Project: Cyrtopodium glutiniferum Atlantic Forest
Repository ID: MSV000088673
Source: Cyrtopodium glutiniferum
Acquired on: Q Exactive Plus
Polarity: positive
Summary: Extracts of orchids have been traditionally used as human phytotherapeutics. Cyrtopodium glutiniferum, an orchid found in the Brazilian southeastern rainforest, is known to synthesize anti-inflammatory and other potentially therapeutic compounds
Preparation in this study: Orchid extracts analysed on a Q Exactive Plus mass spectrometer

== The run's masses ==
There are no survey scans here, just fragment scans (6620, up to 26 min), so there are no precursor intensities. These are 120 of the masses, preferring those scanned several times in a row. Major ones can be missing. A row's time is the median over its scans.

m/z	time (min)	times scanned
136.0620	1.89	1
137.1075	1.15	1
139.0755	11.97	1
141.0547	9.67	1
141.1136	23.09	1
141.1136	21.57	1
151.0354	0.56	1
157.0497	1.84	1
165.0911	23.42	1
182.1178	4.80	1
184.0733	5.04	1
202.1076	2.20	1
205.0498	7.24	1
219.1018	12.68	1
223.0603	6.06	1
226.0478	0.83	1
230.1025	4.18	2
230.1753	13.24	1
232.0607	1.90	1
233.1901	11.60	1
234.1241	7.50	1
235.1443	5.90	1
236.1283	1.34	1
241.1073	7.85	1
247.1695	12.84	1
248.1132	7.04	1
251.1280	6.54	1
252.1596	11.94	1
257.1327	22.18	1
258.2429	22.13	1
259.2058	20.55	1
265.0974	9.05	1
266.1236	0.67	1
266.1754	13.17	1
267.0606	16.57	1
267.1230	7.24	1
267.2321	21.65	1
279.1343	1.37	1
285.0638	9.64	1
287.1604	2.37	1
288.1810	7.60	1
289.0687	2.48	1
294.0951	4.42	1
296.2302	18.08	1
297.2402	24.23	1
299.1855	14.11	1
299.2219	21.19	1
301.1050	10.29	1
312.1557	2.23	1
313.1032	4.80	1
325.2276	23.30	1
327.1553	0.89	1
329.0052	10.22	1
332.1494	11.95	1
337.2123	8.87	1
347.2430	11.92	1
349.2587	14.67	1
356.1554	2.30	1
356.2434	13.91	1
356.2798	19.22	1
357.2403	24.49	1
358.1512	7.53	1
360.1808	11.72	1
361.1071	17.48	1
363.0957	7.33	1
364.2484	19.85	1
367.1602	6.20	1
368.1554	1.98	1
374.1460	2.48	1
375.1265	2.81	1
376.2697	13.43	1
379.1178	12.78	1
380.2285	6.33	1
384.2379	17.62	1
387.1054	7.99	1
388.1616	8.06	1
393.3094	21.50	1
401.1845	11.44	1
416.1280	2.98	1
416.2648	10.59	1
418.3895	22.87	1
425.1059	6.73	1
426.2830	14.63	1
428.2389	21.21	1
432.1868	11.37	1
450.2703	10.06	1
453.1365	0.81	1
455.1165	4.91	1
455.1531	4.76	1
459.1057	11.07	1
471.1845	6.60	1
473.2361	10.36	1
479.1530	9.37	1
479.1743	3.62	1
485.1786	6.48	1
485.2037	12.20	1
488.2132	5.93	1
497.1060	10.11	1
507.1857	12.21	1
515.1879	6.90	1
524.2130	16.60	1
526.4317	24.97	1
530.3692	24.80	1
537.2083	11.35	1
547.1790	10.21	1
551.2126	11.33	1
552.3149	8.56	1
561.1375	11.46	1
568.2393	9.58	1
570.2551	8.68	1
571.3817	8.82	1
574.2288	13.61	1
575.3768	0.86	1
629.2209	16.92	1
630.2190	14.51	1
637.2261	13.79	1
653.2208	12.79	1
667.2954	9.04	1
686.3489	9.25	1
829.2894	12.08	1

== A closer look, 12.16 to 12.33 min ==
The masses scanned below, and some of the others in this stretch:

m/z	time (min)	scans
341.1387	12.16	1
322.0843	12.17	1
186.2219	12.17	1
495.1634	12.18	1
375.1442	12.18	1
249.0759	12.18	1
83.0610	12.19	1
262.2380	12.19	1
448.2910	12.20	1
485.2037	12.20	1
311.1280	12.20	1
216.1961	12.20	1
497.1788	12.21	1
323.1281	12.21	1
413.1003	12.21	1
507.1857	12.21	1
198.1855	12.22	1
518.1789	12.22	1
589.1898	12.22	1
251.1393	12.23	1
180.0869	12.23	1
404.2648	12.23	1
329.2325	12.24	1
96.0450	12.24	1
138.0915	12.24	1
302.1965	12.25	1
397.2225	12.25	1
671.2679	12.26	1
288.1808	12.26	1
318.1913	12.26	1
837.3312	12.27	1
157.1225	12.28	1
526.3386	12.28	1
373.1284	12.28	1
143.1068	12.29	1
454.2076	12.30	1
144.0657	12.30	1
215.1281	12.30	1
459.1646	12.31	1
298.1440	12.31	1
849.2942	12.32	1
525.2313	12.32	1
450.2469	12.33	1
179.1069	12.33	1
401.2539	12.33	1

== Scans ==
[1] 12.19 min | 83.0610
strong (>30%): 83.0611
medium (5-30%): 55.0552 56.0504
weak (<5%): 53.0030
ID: C4H7N2+; most likely C4H6N2 as [M+H]+. No structure assigned. (p = 0.73).
Ranked candidates for C4H6N2 [M+H]+:
  Fomepizole, Cc1cn[nH]c1, p=12%
  4-methylimidazole, Cc1cnc[nH]1, p=6%
  1-Methylimidazole, Cn1ccnc1, p=5%
  2-Methylimidazole, Cc1ncc[nH]1, p=4%
  other, p=73%
Peaks:
  83.0611 precursor
  56.0504 C3H6N+ (HCN lost)

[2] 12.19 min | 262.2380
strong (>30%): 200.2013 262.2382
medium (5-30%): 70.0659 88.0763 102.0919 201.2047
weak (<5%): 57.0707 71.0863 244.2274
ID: [M+H]+ of C14H31NO3, probably 2-[2-(2-hydroxyethoxy)ethyl-octylamino]ethanol, CCCCCCCCN(CCO)CCOCCO. (p = 0.70). Class: Organonitrogen compounds.
Ranked candidates for C14H31NO3 [M+H]+:
  2-[2-(2-hydroxyethoxy)ethyl-octylamino]ethanol, CCCCCCCCN(CCO)CCOCCO, p=70%
  other, p=30%
Peaks:
  262.2382 precursor
  244.2274 C14H30NO2+ (H2O lost)
  200.2013 C12H26NO+ (piece *CCN(CCO)CCCCCCCC)
  102.0919 C5H12NO+
  88.0763 C4H10NO+
  71.0863 C5H11+ (piece *CCCCC)
  70.0659 C4H8N+
  57.0707 C4H9+ (piece *CCCC)

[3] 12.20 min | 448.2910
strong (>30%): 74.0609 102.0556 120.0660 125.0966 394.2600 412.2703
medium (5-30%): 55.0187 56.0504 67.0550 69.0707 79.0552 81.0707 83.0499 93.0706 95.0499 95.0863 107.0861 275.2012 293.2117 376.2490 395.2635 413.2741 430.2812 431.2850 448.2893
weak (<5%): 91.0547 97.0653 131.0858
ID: C22H42NO8+; most likely C22H41NO8 as [M+H]+. No structure assigned. (p = 0.82).
Peaks:
  448.2893 precursor
  430.2812 C22H40NO7+ (H2O lost)
  412.2703 C22H38NO6+ (2 H2O lost)
  394.2600 C22H36NO5+ (3 H2O lost)
  376.2490 C22H34NO4+
  131.0858 C10H11+
  125.0966 C8H13O+
  120.0660 C4H10NO3+
  107.0861 C8H11+
  102.0556 C4H8NO2+
  97.0653 C6H9O+
  95.0863 C7H11+
  95.0499 C6H7O+
  93.0706 C7H9+
  91.0547 C7H7+
  83.0499 C5H7O+
  81.0707 C6H9+
  79.0552 C6H7+
  74.0609 C3H8NO+
  69.0707 C5H9+
  67.0550 C5H7+
  56.0504 C3H6N+
  55.0187 C3H3O+

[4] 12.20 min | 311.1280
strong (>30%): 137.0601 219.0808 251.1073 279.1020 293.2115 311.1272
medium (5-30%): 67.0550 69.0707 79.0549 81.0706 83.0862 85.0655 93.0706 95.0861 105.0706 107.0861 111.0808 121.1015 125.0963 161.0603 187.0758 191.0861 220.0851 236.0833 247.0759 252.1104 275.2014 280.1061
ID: Candidate ion formulas, none certain: C19H19O4+ 0.87. Assuming C19H19O4+: fragments: 279.1020 C18H15O3+, 251.1073 C17H15O2+, 247.0759 C17H11O2+, 219.0808 C16H11O+, 191.0861 C15H11+, 187.0758 C12H11O2+, 161.0603 C10H9O2+, 137.0601 C8H9O2+, 125.0963 C8H13O+, 121.1015 C9H13+, 111.0808 C7H11O+, 107.0861 C8H11+, 105.0706 C8H9+, 95.0861 C7H11+, 93.0706 C7H9+, 85.0655 C5H9O+, 83.0862 C6H11+, 81.0706 C6H9+, 79.0549 C6H7+, 69.0707 C5H9+, 67.0550 C5H7+. Neutral losses: CH4O to 279.1020, C2H4O2 to 251.1073.

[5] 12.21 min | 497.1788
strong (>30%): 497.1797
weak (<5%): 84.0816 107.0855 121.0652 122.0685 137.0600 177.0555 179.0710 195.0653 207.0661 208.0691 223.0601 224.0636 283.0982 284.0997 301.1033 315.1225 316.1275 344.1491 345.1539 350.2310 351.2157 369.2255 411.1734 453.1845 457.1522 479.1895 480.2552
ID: Low-mass fragments fit 121.0652 C8H9O+, 107.0855 C8H11+, 84.0816 C5H10N+. Commonly read as 84.0816 (lysine or pipecolate immonium), though other structures fit.

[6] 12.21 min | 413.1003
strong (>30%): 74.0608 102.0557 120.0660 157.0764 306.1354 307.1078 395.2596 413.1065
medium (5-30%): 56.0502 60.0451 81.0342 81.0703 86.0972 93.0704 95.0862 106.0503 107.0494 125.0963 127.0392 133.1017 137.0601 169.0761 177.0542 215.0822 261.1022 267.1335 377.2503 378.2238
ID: Low-mass fragments fit 157.0764 C10H9N2+, 133.1017 C10H13+, 127.0392 C6H7O3+, 125.0963 C8H13O+, 120.0660 C4H10NO3+, 107.0494 C7H7O+, 106.0503 C3H8NO3+, 102.0557 C4H8NO2+, 95.0862 C7H11+, 93.0704 C7H9+, 86.0972 C5H12N+, 81.0703 C6H9+, 81.0342 C5H5O+, 74.0608 C3H8NO+, 60.0451 C2H6NO+.

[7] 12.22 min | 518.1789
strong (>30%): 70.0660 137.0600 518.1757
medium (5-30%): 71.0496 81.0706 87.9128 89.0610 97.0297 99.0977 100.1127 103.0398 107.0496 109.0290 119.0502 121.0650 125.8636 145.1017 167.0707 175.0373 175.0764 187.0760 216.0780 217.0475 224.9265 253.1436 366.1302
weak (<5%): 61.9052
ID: Low-mass fragments fit 145.1017 C11H13+, 121.0650 C8H9O+, 109.0290 C6H5O2+, 107.0496 C7H7O+, 103.0398 C4H7O3+, 100.1127 C6H14N+, 81.0706 C6H9+, 71.0496 C4H7O+.

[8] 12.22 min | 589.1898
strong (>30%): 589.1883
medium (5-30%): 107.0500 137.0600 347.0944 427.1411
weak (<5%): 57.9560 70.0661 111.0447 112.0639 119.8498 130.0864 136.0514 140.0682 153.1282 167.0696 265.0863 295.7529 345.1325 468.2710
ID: Low-mass fragments fit 153.1282 C10H17O+, 130.0864 C6H12NO2+, 111.0447 C6H7O2+, 107.0500 C7H7O+.

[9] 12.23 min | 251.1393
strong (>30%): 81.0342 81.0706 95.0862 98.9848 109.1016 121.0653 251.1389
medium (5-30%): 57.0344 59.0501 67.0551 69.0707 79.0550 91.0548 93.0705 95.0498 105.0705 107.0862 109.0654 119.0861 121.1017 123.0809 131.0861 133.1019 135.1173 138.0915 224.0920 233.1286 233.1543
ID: Tentative composition C13H19N2O3+. (p = 0.69).
Ranked candidates for C13H18N2O3 [M+H]+:
  Heptabarb, CCC1(C2=CCCCCC2)C(=O)NC(=O)NC1=O, p=30%
  other, p=70%
Peaks:
  251.1389 precursor
  233.1286 C13H17N2O2+ (H2O lost)
  138.0915 C8H12NO+
  135.1173 C10H15+
  133.1019 C10H13+
  131.0861 C10H11+
  123.0809 C8H11O+
  121.1017 C9H13+
  121.0653 C8H9O+
  119.0861 C9H11+
  109.1016 C8H13+
  109.0654 C7H9O+
  107.0862 C8H11+
  105.0705 C8H9+
  95.0862 C7H11+
  95.0498 C6H7O+
  93.0705 C7H9+
  91.0548 C7H7+
  81.0706 C6H9+
  81.0342 C5H5O+
  79.0550 C6H7+
  69.0707 C5H9+
  67.0551 C5H7+
  59.0501 C3H7O+
  57.0344 C3H5O+

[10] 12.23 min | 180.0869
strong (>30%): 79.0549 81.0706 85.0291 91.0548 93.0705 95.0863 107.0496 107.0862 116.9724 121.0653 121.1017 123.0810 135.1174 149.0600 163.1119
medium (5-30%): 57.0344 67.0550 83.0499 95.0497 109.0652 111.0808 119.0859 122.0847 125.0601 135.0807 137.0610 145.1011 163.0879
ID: Composition C6H14NO5+; not identified further. This ion alone may not settle the call. Much of the strong signal is not assigned to this ion.

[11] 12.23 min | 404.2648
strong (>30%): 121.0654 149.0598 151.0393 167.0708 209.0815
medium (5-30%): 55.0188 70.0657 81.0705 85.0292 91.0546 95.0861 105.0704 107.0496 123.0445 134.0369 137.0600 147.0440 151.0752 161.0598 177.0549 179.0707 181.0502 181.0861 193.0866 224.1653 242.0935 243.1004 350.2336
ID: Tentative composition C20H38NO7+. (p = 0.65).
Peaks:
  350.2336 C20H32NO4+ (3 H2O lost)
  224.1653 C13H22NO2+
  209.0815 C11H13O4+
  193.0866 C11H13O3+
  181.0861 C10H13O3+
  181.0502 C9H9O4+
  179.0707 C10H11O3+
  177.0549 C10H9O3+
  167.0708 C9H11O3+
  161.0598 C10H9O2+
  151.0752 C9H11O2+
  151.0393 C8H7O3+
  149.0598 C9H9O2+
  147.0440 C9H7O2+
  137.0600 C8H9O2+
  134.0369 C8H6O2+•
  123.0445 C7H7O2+
  121.0654 C8H9O+
  107.0496 C7H7O+
  105.0704 C8H9+
  95.0861 C7H11+
  91.0546 C7H7+
  85.0292 C4H5O2+
  81.0705 C6H9+
  70.0657 C4H8N+
  55.0188 C3H3O+

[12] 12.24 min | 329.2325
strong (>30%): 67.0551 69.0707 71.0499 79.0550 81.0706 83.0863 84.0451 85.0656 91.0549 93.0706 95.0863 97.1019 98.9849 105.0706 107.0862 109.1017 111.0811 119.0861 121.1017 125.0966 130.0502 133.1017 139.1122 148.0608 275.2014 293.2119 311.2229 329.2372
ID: A weak lead: FA 18:2;O3, C18H32O5, [M+H]+. (p = 0.54).
Peaks:
  329.2372 precursor
  311.2229 C18H31O4+ (H2O lost)
  293.2119 C18H29O3+ (2 H2O lost)
  275.2014 C18H27O2+ (3 H2O lost)
  139.1122 C9H15O+
  133.1017 C10H13+
  125.0966 C8H13O+
  121.1017 C9H13+
  119.0861 C9H11+
  111.0811 C7H11O+
  109.1017 C8H13+
  107.0862 C8H11+
  105.0706 C8H9+
  97.1019 C7H13+
  95.0863 C7H11+
  93.0706 C7H9+
  91.0549 C7H7+
  85.0656 C5H9O+
  83.0863 C6H11+
  81.0706 C6H9+
  79.0550 C6H7+
  71.0499 C4H7O+
  69.0707 C5H9+
  67.0551 C5H7+

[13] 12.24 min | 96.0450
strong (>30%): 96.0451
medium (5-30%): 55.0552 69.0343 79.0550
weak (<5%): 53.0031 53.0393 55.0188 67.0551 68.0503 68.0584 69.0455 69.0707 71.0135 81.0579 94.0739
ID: Neutral losses: HCN to 69.0343, CO to 68.0503.

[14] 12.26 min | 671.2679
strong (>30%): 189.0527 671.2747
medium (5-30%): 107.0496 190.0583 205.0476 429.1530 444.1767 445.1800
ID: Low-mass fragments fit 107.0496 C7H7O+.

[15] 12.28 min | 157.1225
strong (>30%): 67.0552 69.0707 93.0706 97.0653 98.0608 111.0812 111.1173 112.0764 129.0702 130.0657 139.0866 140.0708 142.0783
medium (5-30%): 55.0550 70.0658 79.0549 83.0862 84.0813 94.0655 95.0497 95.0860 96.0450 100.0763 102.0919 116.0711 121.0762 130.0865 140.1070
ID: Neutral losses: CH2O2 to 111.1173, C2H6O to 111.0812. Low-mass fragments fit 112.0764 C6H10NO+, 111.1173 C8H15+, 111.0812 C7H11O+, 102.0919 C5H12NO+, 100.0763 C5H10NO+, 98.0608 C5H8NO+, 97.0653 C6H9O+, 95.0860 C7H11+, 84.0813 C5H10N+, 83.0862 C6H11+. Commonly read as 84.0813 (lysine or pipecolate immonium), though other structures fit.

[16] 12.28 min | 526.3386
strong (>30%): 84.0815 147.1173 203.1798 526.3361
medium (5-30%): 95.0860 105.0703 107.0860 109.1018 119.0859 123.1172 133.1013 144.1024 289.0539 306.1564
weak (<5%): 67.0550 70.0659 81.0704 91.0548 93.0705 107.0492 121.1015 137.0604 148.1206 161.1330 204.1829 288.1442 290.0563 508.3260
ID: Candidate ion formulas, none certain: C28H48NO8+ 0.88; C29H52NO3S2+ 0.10. If right, neutral C28H47NO8, [M+H]+. Assuming C28H48NO8+: fragment formulas: 306.1564 C13H24NO7+, 203.1798 C15H23+, 161.1330 C12H17+, 147.1173 C11H15+, 144.1024 C7H14NO2+, 133.1013 C10H13+, 123.1172 C9H15+, 121.1015 C9H13+, 119.0859 C9H11+, 109.1018 C8H13+, 107.0860 C8H11+, 105.0703 C8H9+, 95.0860 C7H11+, 93.0705 C7H9+, 84.0815 C5H10N+, 81.0704 C6H9+, 70.0659 C4H8N+, 67.0550 C5H7+.

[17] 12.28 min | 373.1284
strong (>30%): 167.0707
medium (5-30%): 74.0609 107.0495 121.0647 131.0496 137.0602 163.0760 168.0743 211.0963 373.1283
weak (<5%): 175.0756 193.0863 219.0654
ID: C20H21O7+; most likely C20H20O7 as [M+H]+. No structure assigned. (p = 0.82).
Peaks:
  373.1283 precursor
  193.0863 C11H13O3+
  167.0707 C9H11O3+
  163.0760 C10H11O2+
  137.0602 C8H9O2+
  131.0496 C9H7O+
  121.0647 C8H9O+
  107.0495 C7H7O+

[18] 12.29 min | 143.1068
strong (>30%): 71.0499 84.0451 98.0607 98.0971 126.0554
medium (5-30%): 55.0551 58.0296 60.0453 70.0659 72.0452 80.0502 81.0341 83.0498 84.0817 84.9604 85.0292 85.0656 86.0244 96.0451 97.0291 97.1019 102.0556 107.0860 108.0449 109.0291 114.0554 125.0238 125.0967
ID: Neutral losses: H2O to 125.0967, 2 H2O to 107.0860. Low-mass fragments fit 125.0967 C8H13O+, 98.0971 C6H12N+, 98.0607 C5H8NO+, 97.1019 C7H13+, 85.0656 C5H9O+, 85.0292 C4H5O2+, 84.0451 C4H6NO+, 83.0498 C5H7O+. Commonly read as 84.0451 (glutamate or glutamine fragment), though other structures fit.

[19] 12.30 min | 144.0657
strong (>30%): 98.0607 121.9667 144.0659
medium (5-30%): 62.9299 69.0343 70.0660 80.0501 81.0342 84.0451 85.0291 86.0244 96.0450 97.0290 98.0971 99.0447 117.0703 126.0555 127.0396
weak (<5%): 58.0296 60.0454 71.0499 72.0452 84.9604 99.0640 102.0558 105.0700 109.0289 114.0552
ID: Composition C6H10NO3+; not identified further. (p = 1.00).
Peaks:
  144.0659 precursor
  127.0396 C6H7O3+ (NH3 lost)
  126.0555 C6H8NO2+ (H2O lost)
  114.0552 C5H8NO2+ (CH2O lost)
  109.0289 C6H5O2+ (H2O + NH3 lost)
  102.0558 C4H8NO2+ (C2H2O lost)
  99.0447 C5H7O2+ (CH3NO lost)
  98.0607 C5H8NO+ (CH2O2 lost)
  97.0290 C5H5O2+ (CH5NO lost)
  96.0450 C5H6NO+ (CH4O2 lost)
  86.0244 C3H4NO2+ (C3H6O lost)
  85.0291 C4H5O2+ (C2H5NO lost)
  84.0451 C4H6NO+ (C2H4O2 lost)
  81.0342 C5H5O+ (CH5NO2 lost)
  80.0501 C5H6N+ (CH2O2 + H2O lost)
  72.0452 C3H6NO+ (C3H4O2 lost)
  71.0499 C4H7O+ (C2H3NO2 lost)
  70.0660 C4H8N+ (C2H2O3 lost)
  69.0343 C4H5O+ (C2H5NO2 lost)
  60.0454 C2H6NO+ (C4H4O2 lost)
  58.0296 C2H4NO+ (C4H6O2 lost)

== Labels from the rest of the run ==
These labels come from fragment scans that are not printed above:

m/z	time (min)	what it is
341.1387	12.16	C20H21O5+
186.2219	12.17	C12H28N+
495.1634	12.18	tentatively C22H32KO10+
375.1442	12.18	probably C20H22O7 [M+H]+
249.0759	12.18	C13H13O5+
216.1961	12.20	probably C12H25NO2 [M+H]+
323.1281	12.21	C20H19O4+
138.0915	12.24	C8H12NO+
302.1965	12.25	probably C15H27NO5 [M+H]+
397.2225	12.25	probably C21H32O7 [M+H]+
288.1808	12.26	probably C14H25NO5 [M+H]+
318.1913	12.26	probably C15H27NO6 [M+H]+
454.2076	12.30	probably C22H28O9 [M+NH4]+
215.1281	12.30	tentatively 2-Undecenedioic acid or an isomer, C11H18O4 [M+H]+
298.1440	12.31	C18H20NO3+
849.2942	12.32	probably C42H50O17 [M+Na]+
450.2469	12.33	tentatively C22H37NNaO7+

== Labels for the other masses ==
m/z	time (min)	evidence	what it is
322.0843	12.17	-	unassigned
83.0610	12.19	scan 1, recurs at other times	probably C4H6N2 [M+H]+ (perhaps background, or a peak's tail)
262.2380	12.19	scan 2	likely 2-[2-(2-hydroxyethoxy)ethyl-octylamino]ethanol, C14H31NO3 [M+H]+, usually a lab contaminant
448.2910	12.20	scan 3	probably C22H41NO8 [M+H]+
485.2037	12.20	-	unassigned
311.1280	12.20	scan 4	unassigned
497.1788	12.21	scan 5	unassigned
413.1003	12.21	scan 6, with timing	probably [M+K]+ of the molecule that gives 375.1442 (C20H22O7)
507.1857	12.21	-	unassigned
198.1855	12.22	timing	probably [M+H-H2O]+ of the molecule that gives 216.1961 (C12H25NO2)
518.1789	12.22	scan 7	unassigned
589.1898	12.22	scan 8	unassigned
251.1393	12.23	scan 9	tentatively C13H19N2O3+
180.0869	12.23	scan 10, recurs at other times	probably C6H14NO5+ (the spectrum may be mixed) (perhaps background, or a peak's tail)
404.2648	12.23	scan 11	tentatively C20H38NO7+
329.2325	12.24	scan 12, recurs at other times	tentatively FA 18:2;O3, C18H32O5 [M+H]+ (perhaps background, or a peak's tail)
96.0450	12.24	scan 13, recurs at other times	unassigned (perhaps background, or a peak's tail)
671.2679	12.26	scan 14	unassigned
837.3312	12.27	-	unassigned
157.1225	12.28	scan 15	unassigned
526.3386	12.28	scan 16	unassigned
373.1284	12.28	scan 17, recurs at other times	probably C20H20O7 [M+H]+ (perhaps background, or a peak's tail)
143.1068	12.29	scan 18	unassigned
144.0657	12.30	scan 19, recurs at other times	C6H10NO3+ (perhaps background, or a peak's tail)
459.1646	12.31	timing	probably [M+Na]+ of the molecule that gives 454.2076 (C22H28O9)
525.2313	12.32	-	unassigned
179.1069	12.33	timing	probably [M+H-2H2O]+ of the molecule that gives 215.1281 (tentatively 2-Undecenedioic acid or an isomer)
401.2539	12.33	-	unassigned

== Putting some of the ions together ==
- At 12.18 min, 2 masses probably come from one molecule, C20H22O7: 375.1442 [M+H]+ and 413.1003 [M+K]+.
- At 12.20 min, 2 masses probably come from one molecule, C12H25NO2: 216.1961 [M+H]+ and 198.1855 [M+H-H2O]+.
- At 12.30 min, 2 masses probably come from one molecule, C22H28O9: 454.2076 [M+NH4]+ and 459.1646 [M+Na]+.
- At 12.30 min, 2 masses probably come from one molecule, tentatively 2-Undecenedioic acid or an isomer (C11H18O4): 215.1281 [M+H]+ and 179.1069 [M+H-2H2O]+.